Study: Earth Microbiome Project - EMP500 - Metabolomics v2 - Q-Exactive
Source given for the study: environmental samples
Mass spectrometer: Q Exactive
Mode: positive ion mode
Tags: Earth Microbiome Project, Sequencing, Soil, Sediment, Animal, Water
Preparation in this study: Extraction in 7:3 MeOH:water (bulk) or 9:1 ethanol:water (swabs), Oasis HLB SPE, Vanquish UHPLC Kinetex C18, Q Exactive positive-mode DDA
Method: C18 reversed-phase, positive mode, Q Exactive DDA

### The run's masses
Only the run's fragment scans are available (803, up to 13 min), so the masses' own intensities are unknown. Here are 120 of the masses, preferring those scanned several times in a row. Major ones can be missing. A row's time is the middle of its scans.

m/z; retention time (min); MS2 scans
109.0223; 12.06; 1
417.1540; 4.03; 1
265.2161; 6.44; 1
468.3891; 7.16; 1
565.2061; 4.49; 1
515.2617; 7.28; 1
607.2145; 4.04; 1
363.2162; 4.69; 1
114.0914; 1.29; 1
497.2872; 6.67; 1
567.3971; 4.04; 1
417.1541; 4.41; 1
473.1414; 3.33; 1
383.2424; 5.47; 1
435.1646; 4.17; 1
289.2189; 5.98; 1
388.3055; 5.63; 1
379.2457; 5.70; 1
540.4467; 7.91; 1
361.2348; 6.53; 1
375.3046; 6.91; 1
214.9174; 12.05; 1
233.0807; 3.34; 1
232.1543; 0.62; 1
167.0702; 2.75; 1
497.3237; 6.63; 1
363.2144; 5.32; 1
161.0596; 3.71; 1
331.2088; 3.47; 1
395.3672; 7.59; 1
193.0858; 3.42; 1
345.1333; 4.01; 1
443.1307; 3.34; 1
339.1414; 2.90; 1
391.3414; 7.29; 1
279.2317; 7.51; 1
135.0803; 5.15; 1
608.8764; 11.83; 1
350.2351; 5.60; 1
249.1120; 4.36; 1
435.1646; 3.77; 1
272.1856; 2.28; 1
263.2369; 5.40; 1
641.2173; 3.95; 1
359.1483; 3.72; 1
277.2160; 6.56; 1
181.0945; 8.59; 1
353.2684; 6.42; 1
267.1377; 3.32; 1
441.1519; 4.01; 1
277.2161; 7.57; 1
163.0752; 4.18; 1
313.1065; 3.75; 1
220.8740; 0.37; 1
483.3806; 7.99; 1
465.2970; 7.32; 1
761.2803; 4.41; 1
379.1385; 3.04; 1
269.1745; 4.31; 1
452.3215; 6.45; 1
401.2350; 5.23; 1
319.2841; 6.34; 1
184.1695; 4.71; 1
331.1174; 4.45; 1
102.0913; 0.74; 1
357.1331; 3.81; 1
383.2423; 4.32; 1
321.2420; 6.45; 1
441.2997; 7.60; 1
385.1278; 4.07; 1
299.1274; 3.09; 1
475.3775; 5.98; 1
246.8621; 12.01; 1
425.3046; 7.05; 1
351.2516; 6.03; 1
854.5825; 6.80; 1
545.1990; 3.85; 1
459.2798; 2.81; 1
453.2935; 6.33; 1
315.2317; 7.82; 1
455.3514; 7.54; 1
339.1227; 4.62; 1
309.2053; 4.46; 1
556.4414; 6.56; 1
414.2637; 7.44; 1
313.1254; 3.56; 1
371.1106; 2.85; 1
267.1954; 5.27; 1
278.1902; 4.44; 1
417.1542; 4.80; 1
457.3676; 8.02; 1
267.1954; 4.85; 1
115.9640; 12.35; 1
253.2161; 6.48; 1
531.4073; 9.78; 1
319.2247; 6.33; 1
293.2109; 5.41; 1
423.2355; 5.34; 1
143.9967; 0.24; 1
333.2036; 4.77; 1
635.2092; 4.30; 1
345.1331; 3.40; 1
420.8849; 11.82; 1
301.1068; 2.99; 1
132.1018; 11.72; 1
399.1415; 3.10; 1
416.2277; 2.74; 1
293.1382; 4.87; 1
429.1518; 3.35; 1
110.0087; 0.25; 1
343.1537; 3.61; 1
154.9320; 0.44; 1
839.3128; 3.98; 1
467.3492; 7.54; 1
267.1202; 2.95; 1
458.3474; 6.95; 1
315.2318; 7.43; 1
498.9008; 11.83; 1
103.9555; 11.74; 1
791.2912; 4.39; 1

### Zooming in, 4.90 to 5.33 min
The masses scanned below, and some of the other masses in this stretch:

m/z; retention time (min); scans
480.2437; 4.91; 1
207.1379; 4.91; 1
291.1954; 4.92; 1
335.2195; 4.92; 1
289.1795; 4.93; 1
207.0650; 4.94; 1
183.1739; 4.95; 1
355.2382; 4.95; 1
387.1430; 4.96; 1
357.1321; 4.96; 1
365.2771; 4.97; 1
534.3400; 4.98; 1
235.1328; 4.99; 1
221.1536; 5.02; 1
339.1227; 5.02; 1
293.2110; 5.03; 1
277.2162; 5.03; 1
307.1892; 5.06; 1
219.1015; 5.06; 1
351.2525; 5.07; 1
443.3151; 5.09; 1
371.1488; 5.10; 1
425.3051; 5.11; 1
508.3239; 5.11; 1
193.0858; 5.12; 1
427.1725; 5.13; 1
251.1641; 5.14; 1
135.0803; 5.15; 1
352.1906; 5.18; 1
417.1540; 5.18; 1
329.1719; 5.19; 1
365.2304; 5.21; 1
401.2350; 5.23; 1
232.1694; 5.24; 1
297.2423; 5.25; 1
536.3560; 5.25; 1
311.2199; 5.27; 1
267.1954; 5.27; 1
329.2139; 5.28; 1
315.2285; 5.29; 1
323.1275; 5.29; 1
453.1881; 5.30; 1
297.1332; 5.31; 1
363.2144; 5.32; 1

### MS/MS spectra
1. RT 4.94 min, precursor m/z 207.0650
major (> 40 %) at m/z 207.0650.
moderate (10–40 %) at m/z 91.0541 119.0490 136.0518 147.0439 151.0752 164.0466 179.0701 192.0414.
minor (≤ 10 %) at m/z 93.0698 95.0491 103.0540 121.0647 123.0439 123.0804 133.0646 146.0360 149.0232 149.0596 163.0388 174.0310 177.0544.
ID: Likely formula C11H10O4 ([M+H]+, ion C11H11O4+).
Peak formulas, by exact mass: 91.0541 C7H7+; 93.0698 C7H9+; 95.0491 C6H7O+; 103.0540 C8H7+; 119.0490 C8H7O+ (C3H4O3 lost); 121.0647 C8H9O+ (C3H2O3 lost); 123.0439 C7H7O2+ (C4H4O2 lost); 123.0804 C8H11O+ (C3O3 lost); 133.0646 C9H9O+ (C2H2O3 lost); 136.0518 C8H8O2+•; 147.0439 C9H7O2+ (C2H4O2 lost); 149.0232 C8H5O3+ (C3H6O lost); 149.0596 C9H9O2+ (C2H2O2 lost); 151.0752 C9H11O2+ (C2O2 lost); 163.0388 C9H7O3+ (C2H4O lost); 164.0466 C9H8O3+•; 174.0310 C10H6O3+•; 177.0544 C10H9O3+ (CH2O lost); 179.0701 C10H11O3+ (CO lost); 192.0414 C10H8O4+•; 207.0650 C11H11O4+ (precursor)

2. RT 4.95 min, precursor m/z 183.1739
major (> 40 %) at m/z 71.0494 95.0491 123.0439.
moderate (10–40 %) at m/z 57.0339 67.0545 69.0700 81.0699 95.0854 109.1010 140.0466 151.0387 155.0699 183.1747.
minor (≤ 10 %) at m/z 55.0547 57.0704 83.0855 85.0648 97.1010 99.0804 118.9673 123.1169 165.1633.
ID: Likely formula C12H22O ([M+H]+, ion C12H23O+).
Peak formulas, by exact mass: 55.0547 C4H7+; 57.0339 C3H5O+; 57.0704 C4H9+; 67.0545 C5H7+; 69.0700 C5H9+; 71.0494 C4H7O+; 81.0699 C6H9+; 83.0855 C6H11+; 85.0648 C5H9O+ (C7H14 lost); 95.0854 C7H11+ (C5H12O lost); 97.1010 C7H13+ (C5H10O lost); 99.0804 C6H11O+ (C6H12 lost); 109.1010 C8H13+ (C4H10O lost); 123.1169 C9H15+ (C3H8O lost); 165.1633 C12H21+ (H2O lost); 183.1747 C12H23O+ (precursor)

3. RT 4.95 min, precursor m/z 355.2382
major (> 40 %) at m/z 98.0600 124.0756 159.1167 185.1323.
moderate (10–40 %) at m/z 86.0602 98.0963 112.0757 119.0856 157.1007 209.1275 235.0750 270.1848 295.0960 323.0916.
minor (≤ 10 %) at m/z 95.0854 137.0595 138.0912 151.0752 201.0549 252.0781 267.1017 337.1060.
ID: Ion formula probably C22H31N2O2+.
Peak formulas, by exact mass: 86.0602 C4H8NO+; 95.0854 C7H11+; 98.0600 C5H8NO+; 98.0963 C6H12N+; 112.0757 C6H10NO+; 119.0856 C9H11+; 124.0756 C7H10NO+; 137.0595 C8H9O2+; 138.0912 C8H12NO+; 151.0752 C9H11O2+; 157.1007 C12H13+; 159.1167 C12H15+; 185.1323 C14H17+; 209.1275 C11H17N2O2+; 270.1848 C18H24NO+ (C4H7NO lost)

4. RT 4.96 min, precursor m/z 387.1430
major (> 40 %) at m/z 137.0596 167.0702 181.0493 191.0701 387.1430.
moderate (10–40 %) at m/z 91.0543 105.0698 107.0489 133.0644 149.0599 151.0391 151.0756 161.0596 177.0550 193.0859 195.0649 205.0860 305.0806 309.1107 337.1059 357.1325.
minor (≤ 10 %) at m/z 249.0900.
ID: The ion is C21H23O7+.
Peak formulas, by exact mass: 91.0543 C7H7+; 105.0698 C8H9+; 107.0489 C7H7O+; 133.0644 C9H9O+; 137.0596 C8H9O2+; 149.0599 C9H9O2+; 151.0391 C8H7O3+; 151.0756 C9H11O2+; 161.0596 C10H9O2+; 167.0702 C9H11O3+; 177.0550 C10H9O3+; 181.0493 C9H9O4+; 191.0701 C11H11O3+; 193.0859 C11H13O3+; 195.0649 C10H11O4+; 205.0860 C12H13O3+; 249.0900 C17H13O2+; 305.0806 C19H13O4+; 337.1059 C20H17O5+; 357.1325 C20H21O6+ (CH2O lost); 387.1430 C21H23O7+ (precursor)

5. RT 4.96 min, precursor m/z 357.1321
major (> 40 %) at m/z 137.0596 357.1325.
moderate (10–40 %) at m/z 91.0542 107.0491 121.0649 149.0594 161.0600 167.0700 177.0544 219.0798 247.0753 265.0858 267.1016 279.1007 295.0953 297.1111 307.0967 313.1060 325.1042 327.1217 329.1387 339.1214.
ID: The ion is C20H21O6+.
Peak formulas, by exact mass: 91.0542 C7H7+; 107.0491 C7H7O+; 121.0649 C8H9O+; 137.0596 C8H9O2+; 149.0594 C9H9O2+; 161.0600 C10H9O2+; 167.0700 C9H11O3+; 177.0544 C10H9O3+; 219.0798 C16H11O+; 247.0753 C17H11O2+; 265.0858 C17H13O3+ (C3H8O3 lost); 267.1016 C17H15O3+ (C3H6O3 lost); 279.1007 C18H15O3+ (C2H6O3 lost); 297.1111 C18H17O4+ (C2H4O2 lost); 307.0967 C19H15O4+; 313.1060 C18H17O5+ (C2H4O lost); 327.1217 C19H19O5+ (CH2O lost); 329.1387 C19H21O5+ (CO lost); 357.1325 C20H21O6+ (precursor)

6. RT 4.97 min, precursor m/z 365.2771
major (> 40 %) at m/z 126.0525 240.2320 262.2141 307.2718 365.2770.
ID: [M+Na]+ of C19H38N2O3: Lauramidopropyl betaine, CCCCCCCCCCCC(=O)NCCC[N+](C)(C)CC(=O)[O-], or an isomer much like it.
Peak formulas, by exact mass: 126.0525 C4H9NNaO2+; 240.2320 C15H30NO+; 262.2141 C15H29NNaO+; 307.2718 C17H36N2NaO+ (C2H2O2 lost); 365.2770 C19H38N2NaO3+ (precursor)

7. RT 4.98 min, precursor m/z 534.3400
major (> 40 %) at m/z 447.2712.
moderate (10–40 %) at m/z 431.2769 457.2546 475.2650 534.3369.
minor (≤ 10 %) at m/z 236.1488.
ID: Likely formula C28H49NO7 ([M+Na]+, ion C28H49NNaO7+). This ion alone may not settle the call.
Peak formulas, by exact mass: 236.1488 C10H22NO5+; 431.2769 C24H40NaO5+; 447.2712 C24H40NaO6+ (C4H9NO lost); 475.2650 C25H40NaO7+ (C3H9N lost); 534.3369 C28H49NNaO7+ (precursor)

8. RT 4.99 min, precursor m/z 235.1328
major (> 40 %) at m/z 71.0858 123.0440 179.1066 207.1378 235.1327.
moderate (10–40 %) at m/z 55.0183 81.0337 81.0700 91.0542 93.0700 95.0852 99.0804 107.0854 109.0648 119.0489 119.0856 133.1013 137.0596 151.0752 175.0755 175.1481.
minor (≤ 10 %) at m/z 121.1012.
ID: The ion is C14H19O3+.
Peak formulas, by exact mass: 55.0183 C3H3O+; 71.0858 C5H11+; 81.0337 C5H5O+; 81.0700 C6H9+; 91.0542 C7H7+; 93.0700 C7H9+; 95.0852 C7H11+; 99.0804 C6H11O+; 107.0854 C8H11+; 109.0648 C7H9O+; 119.0489 C8H7O+; 119.0856 C9H11+; 121.1012 C9H13+; 123.0440 C7H7O2+; 133.1013 C10H13+; 137.0596 C8H9O2+ (C6H10O lost); 151.0752 C9H11O2+ (C5H8O lost); 175.0755 C11H11O2+ (C3H8O lost); 179.1066 C11H15O2+ (C3H4O lost); 207.1378 C13H19O2+ (CO lost); 235.1327 C14H19O3+ (precursor)

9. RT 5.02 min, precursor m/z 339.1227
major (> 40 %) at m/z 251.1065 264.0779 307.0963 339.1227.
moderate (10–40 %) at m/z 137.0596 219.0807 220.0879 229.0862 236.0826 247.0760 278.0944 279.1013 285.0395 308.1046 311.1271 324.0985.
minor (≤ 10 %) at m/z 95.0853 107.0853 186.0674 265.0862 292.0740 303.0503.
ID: The ion is C20H19O5+.
Peak formulas, by exact mass: 95.0853 C7H11+; 107.0853 C8H11+; 137.0596 C8H9O2+; 219.0807 C16H11O+; 220.0879 C16H12O+•; 229.0862 C14H13O3+; 236.0826 C16H12O2+•; 247.0760 C17H11O2+ (C3H8O3 lost); 251.1065 C17H15O2+ (C3H4O3 lost); 264.0779 C17H12O3+•; 265.0862 C17H13O3+ (C3H6O2 lost); 278.0944 C18H14O3+•; 279.1013 C18H15O3+ (C2H4O2 lost); 307.0963 C19H15O4+ (CH4O lost); 308.1046 C19H16O4+•; 311.1271 C19H19O4+ (CO lost); 324.0985 C19H16O5+•; 339.1227 C20H19O5+ (precursor)

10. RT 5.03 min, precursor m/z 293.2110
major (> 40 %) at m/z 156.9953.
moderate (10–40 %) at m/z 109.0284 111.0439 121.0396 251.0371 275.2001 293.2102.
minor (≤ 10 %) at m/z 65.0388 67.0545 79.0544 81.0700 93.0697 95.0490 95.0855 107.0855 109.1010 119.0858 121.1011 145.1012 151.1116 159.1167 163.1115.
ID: The ion is C18H29O3+. Much of the strong signal is not assigned to this ion.

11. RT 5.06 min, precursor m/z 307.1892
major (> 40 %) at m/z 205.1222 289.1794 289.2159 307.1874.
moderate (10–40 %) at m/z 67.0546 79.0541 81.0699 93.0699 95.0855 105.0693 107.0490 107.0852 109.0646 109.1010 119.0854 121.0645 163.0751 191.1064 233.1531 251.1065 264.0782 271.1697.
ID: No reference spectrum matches. Formula: undetermined. Mass differences fit H2O to 289.1794. Fragments with one fitting formula: 121.0645 C8H9O+, 119.0854 C9H11+, 109.1010 C8H13+, 109.0646 C7H9O+, 107.0852 C8H11+, 107.0490 C7H7O+, 105.0693 C8H9+, 95.0855 C7H11+, 93.0699 C7H9+, 81.0699 C6H9+, 79.0541 C6H7+, 67.0546 C5H7+.

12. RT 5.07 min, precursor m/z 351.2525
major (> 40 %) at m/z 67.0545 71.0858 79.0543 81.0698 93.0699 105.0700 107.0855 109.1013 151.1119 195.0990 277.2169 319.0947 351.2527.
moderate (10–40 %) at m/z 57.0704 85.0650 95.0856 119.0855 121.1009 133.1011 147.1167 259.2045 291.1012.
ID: The ion is C21H35O4+.
Peak formulas, by exact mass: 57.0704 C4H9+; 67.0545 C5H7+; 71.0858 C5H11+; 79.0543 C6H7+; 81.0698 C6H9+; 85.0650 C5H9O+; 93.0699 C7H9+; 95.0856 C7H11+; 105.0700 C8H9+; 107.0855 C8H11+; 109.1013 C8H13+; 119.0855 C9H11+; 121.1009 C9H13+; 133.1011 C10H13+; 147.1167 C11H15+; 151.1119 C10H15O+; 277.2169 C18H29O2+ (C3H6O2 lost); 351.2527 C21H35O4+ (precursor)

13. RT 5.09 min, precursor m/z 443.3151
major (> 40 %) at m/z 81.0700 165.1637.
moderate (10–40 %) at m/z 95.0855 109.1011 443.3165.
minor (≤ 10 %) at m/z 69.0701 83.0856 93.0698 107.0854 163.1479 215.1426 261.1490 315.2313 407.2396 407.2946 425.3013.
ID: The ion is C28H43O4+.
Peak formulas, by exact mass: 81.0700 C6H9+; 83.0856 C6H11+; 95.0855 C7H11+; 109.1011 C8H13+; 165.1637 C12H21+; 315.2313 C21H31O2+; 407.2946 C28H39O2+ (2 H2O lost); 443.3165 C28H43O4+ (precursor)

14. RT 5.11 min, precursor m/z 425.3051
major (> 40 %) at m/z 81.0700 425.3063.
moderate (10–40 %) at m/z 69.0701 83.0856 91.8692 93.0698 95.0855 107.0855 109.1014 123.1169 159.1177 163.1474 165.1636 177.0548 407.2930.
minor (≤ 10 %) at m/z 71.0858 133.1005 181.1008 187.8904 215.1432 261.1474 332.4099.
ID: The ion is C28H41O3+.
Peak formulas, by exact mass: 69.0701 C5H9+; 71.0858 C5H11+; 81.0700 C6H9+; 83.0856 C6H11+; 93.0698 C7H9+; 95.0855 C7H11+; 107.0855 C8H11+; 109.1014 C8H13+; 123.1169 C9H15+; 133.1005 C10H13+; 159.1177 C12H15+; 163.1474 C12H19+; 165.1636 C12H21+; 177.0548 C10H9O3+; 181.1008 C14H13+; 215.1432 C15H19O+; 261.1474 C16H21O3+; 407.2930 C28H39O2+ (H2O lost); 425.3063 C28H41O3+ (precursor)

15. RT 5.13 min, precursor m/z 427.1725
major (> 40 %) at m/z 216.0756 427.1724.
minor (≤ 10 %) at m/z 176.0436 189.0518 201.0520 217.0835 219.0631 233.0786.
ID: Likely formula C22H28O7 ([M+Na]+, ion C22H28NaO7+).
Structure candidates for C22H28O7 [M+Na]+, most likely first: C=CCc1cc(OC)c(OC(C)C(O)c2cc(OC)c(O)c(OC)c2)c(OC)c1 17%; C=CCc1cc(OC)c(OC(C)C(O)c2cc(O)c(OC)c(OC)c2)c(OC)c1 12%; something else 71%
Peak formulas, by exact mass: 189.0518 C9H10NaO3+; 201.0520 C10H10NaO3+; 216.0756 C11H13NaO3+•; 217.0835 C11H14NaO3+; 219.0631 C10H12NaO4+; 233.0786 C11H14NaO4+; 427.1724 C22H28NaO7+ (precursor)

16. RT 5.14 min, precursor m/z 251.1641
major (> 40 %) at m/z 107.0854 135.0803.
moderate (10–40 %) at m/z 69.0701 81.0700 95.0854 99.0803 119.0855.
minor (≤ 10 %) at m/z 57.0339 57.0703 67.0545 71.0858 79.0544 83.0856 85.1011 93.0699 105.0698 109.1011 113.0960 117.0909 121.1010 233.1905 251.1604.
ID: Likely formula C15H22O3 ([M+H]+, ion C15H23O3+).
Peak formulas, by exact mass: 57.0339 C3H5O+; 57.0703 C4H9+; 67.0545 C5H7+; 69.0701 C5H9+; 79.0544 C6H7+; 81.0700 C6H9+; 85.1011 C6H13+; 93.0699 C7H9+; 95.0854 C7H11+; 99.0803 C6H11O+; 107.0854 C8H11+; 109.1011 C8H13+; 113.0960 C7H13O+; 119.0855 C9H11+; 121.1010 C9H13+; 135.0803 C9H11O+

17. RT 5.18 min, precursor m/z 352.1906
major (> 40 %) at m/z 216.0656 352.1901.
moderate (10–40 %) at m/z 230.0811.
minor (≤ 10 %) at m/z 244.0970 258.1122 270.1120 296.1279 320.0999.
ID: The ion is C22H26NO3+.
Peak formulas, by exact mass: 216.0656 C12H10NO3+; 230.0811 C13H12NO3+; 244.0970 C14H14NO3+; 270.1120 C16H16NO3+ (C6H10 lost); 296.1279 C18H18NO3+ (C4H8 lost); 352.1901 C22H26NO3+ (precursor)

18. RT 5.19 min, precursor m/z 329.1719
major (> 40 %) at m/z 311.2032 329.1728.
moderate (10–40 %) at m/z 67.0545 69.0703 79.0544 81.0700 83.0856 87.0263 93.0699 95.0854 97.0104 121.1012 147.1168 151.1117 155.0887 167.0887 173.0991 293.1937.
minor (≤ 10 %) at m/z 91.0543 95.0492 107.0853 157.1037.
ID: Ion formula probably C18H26NaO4+. A better scan would help confirm this.
Peak formulas, by exact mass: 67.0545 C5H7+; 69.0703 C5H9+; 79.0544 C6H7+; 81.0700 C6H9+; 83.0856 C6H11+; 91.0543 C7H7+; 93.0699 C7H9+; 95.0492 C6H7O+; 95.0854 C7H11+; 107.0853 C8H11+; 121.1012 C9H13+; 147.1168 C11H15+; 151.1117 C10H15O+; 329.1728 C18H26NaO4+ (precursor)

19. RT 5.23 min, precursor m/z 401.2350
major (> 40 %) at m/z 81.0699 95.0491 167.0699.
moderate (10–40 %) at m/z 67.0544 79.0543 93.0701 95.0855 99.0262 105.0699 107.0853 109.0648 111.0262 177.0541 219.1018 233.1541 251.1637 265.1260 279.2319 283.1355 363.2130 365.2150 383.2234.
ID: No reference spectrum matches. Formula candidates: C21H37O5S+, score 0.86. If C21H37O5S+: assigned product ions: 365.2150 C21H33O3S+, 283.1355 C15H23O3S+, 279.2319 C18H31O2+, 251.1637 C15H23O3+, 233.1541 C15H21O2+, 219.1018 C13H15O3+, 177.0541 C10H9O3+, 167.0699 C9H11O3+, 111.0262 C6H7S+, 109.0648 C7H9O+, 107.0853 C8H11+, 105.0699 C8H9+, 99.0262 C5H7S+, 95.0855 C7H11+, 95.0491 C6H7O+, 93.0701 C7H9+, 81.0699 C6H9+, 79.0543 C6H7+, 67.0544 C5H7+. Mass differences fit H2O to 383.2234, 2 H2O to 365.2150.

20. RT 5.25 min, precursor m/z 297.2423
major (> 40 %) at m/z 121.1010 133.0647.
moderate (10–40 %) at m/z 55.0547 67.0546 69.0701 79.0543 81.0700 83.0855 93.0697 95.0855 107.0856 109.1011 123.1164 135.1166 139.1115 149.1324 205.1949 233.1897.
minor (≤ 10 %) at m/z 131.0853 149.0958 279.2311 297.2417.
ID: The ion is C18H33O3+. A better scan would help confirm this.
Peak formulas, by exact mass: 55.0547 C4H7+; 67.0546 C5H7+; 69.0701 C5H9+; 79.0543 C6H7+; 81.0700 C6H9+; 83.0855 C6H11+; 93.0697 C7H9+; 95.0855 C7H11+; 107.0856 C8H11+; 109.1011 C8H13+; 121.1010 C9H13+; 123.1164 C9H15+; 131.0853 C10H11+; 133.0647 C9H9O+; 135.1166 C10H15+; 139.1115 C9H15O+; 149.0958 C10H13O+; 149.1324 C11H17+; 205.1949 C15H25+ (C3H8O3 lost); 233.1897 C16H25O+; 279.2311 C18H31O2+ (H2O lost); 297.2417 C18H33O3+ (precursor)

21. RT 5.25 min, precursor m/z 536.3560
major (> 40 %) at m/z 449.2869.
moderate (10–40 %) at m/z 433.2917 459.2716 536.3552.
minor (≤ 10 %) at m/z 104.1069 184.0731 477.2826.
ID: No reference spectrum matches. Formula candidates: C28H51NNaO7+, score 0.15.

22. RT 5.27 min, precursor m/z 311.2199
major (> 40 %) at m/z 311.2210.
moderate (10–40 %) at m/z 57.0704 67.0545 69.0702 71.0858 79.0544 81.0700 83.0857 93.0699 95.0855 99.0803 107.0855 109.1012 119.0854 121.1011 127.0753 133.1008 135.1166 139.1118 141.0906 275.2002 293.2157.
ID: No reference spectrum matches. Formula: undetermined. Fragments with one fitting formula: 141.0906 C8H13O2+, 139.1118 C9H15O+, 135.1166 C10H15+, 133.1008 C10H13+, 127.0753 C7H11O2+, 121.1011 C9H13+, 119.0854 C9H11+, 109.1012 C8H13+, 107.0855 C8H11+, 99.0803 C6H11O+, 95.0855 C7H11+, 93.0699 C7H9+, 83.0857 C6H11+, 81.0700 C6H9+, 79.0544 C6H7+, 71.0858 C5H11+, 69.0702 C5H9+, 67.0545 C5H7+.

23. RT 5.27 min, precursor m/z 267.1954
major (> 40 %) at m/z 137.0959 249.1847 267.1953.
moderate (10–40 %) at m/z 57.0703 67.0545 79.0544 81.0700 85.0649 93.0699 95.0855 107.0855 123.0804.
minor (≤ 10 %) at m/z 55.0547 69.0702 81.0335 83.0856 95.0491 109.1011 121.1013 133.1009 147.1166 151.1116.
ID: Likely formula C16H26O3 ([M+H]+, ion C16H27O3+).
Structure candidates for C16H26O3 [M+H]+, most likely first: 9-(5-propylfuran-2-yl)nonanoic acid, CCCc1ccc(CCCCCCCCC(=O)O)o1 18%; 5-Butyl-2-furanoctanoic acid, CCCCc1ccc(CCCCCCCC(=O)O)o1 13%; something else 69%
Peak formulas, by exact mass: 55.0547 C4H7+; 57.0703 C4H9+; 67.0545 C5H7+; 69.0702 C5H9+; 79.0544 C6H7+; 81.0335 C5H5O+; 81.0700 C6H9+; 83.0856 C6H11+; 85.0649 C5H9O+; 93.0699 C7H9+; 95.0491 C6H7O+; 95.0855 C7H11+; 107.0855 C8H11+; 109.1011 C8H13+; 121.1013 C9H13+; 123.0804 C8H11O+; 133.1009 C10H13+; 137.0959 C9H13O+; 147.1166 C11H15+; 151.1116 C10H15O+; 249.1847 C16H25O2+ (H2O lost); 267.1953 C16H27O3+ (precursor)

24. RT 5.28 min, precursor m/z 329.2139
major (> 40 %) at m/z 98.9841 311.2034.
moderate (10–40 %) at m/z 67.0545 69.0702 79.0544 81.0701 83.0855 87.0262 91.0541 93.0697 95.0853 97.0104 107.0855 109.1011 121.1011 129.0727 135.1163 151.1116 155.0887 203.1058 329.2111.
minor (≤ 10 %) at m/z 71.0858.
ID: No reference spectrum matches. Formula: undetermined. Mass differences fit H2O to 311.2034. Fragments with one fitting formula: 151.1116 C10H15O+, 121.1011 C9H13+, 109.1011 C8H13+, 107.0855 C8H11+, 95.0853 C7H11+, 93.0697 C7H9+, 91.0541 C7H7+, 83.0855 C6H11+, 81.0701 C6H9+, 79.0544 C6H7+, 71.0858 C5H11+, 69.0702 C5H9+, 67.0545 C5H7+.

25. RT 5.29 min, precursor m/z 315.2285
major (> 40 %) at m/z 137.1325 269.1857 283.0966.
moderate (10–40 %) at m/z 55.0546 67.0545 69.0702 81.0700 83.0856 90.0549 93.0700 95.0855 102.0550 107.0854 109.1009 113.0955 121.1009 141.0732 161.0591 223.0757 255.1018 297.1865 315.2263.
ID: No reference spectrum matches. Formula: undetermined. Mass differences fit C2H6O to 269.1857. Fragments with one fitting formula: 137.1325 C10H17+, 121.1009 C9H13+, 109.1009 C8H13+, 107.0854 C8H11+, 102.0550 C4H8NO2+, 95.0855 C7H11+, 93.0700 C7H9+, 90.0549 C3H8NO2+, 83.0856 C6H11+, 81.0700 C6H9+, 69.0702 C5H9+, 67.0545 C5H7+, 55.0546 C4H7+.

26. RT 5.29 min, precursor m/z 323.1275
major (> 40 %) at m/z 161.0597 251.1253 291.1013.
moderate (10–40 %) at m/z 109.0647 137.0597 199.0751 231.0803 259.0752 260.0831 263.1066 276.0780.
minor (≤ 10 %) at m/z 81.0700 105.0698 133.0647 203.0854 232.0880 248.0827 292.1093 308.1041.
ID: The ion is C20H19O4+.
Peak formulas, by exact mass: 81.0700 C6H9+; 105.0698 C8H9+; 109.0647 C7H9O+; 133.0647 C9H9O+; 137.0597 C8H9O2+; 161.0597 C10H9O2+; 199.0751 C13H11O2+; 203.0854 C16H11+; 231.0803 C17H11O+ (C3H8O3 lost); 259.0752 C18H11O2+; 260.0831 C18H12O2+•; 263.1066 C18H15O2+ (C2H4O2 lost); 276.0780 C18H12O3+•; 291.1013 C19H15O3+ (CH4O lost)

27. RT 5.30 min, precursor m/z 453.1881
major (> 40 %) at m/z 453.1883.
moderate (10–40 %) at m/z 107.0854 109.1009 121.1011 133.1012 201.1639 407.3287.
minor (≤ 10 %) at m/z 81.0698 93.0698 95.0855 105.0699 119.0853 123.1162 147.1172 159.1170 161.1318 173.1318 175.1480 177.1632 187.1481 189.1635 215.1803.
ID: Ion formula probably C24H30NaO7+. A better scan would help confirm this.
Peak formulas, by exact mass: 81.0698 C6H9+; 93.0698 C7H9+; 95.0855 C7H11+; 105.0699 C8H9+; 107.0854 C8H11+; 109.1009 C8H13+; 119.0853 C9H11+; 121.1011 C9H13+; 123.1162 C9H15+; 133.1012 C10H13+; 147.1172 C11H15+; 159.1170 C12H15+; 161.1318 C12H17+; 173.1318 C13H17+; 175.1480 C13H19+; 177.1632 C13H21+; 187.1481 C14H19+; 189.1635 C14H21+; 201.1639 C15H21+; 215.1803 C16H23+; 453.1883 C24H30NaO7+ (precursor)

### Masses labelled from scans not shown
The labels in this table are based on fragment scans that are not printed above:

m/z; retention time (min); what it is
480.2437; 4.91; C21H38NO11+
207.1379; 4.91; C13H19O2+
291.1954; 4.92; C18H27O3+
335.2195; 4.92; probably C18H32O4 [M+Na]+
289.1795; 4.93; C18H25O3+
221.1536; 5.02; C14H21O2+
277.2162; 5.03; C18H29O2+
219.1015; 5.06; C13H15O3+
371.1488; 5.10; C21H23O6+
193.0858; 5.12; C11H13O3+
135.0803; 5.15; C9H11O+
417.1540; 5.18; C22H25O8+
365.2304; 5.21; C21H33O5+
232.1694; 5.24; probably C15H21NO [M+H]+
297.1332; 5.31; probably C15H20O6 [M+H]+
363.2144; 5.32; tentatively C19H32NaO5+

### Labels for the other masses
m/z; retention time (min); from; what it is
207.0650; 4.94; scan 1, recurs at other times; probably C11H10O4 [M+H]+ (perhaps background, or a peak's tail)
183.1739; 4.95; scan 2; probably C12H22O [M+H]+
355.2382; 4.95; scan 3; tentatively C22H31N2O2+
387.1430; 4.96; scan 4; C21H23O7+
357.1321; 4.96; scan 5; C20H21O6+
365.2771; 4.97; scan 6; Lauramidopropyl betaine or an isomer, C19H38N2O3 [M+Na]+, usually a lab contaminant
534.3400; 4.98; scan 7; probably C28H49NO7 [M+Na]+
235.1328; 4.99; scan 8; C14H19O3+
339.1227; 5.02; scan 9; C20H19O5+
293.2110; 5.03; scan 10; probably C18H29O3+ (the spectrum may be mixed)
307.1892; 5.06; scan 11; unknown
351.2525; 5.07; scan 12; C21H35O4+
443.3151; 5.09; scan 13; C28H43O4+
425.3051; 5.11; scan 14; C28H41O3+
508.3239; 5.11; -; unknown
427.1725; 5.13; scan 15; probably C22H28O7 [M+Na]+
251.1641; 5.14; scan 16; probably C15H22O3 [M+H]+
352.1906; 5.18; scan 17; C22H26NO3+
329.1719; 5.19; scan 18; tentatively C18H26NaO4+
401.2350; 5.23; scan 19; unknown
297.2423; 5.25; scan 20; probably C18H33O3+
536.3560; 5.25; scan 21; unknown
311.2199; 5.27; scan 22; unknown
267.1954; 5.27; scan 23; probably C16H26O3 [M+H]+
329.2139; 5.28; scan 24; unknown
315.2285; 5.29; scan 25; unknown
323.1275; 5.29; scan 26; C20H19O4+
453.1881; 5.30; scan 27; tentatively C24H30NaO7+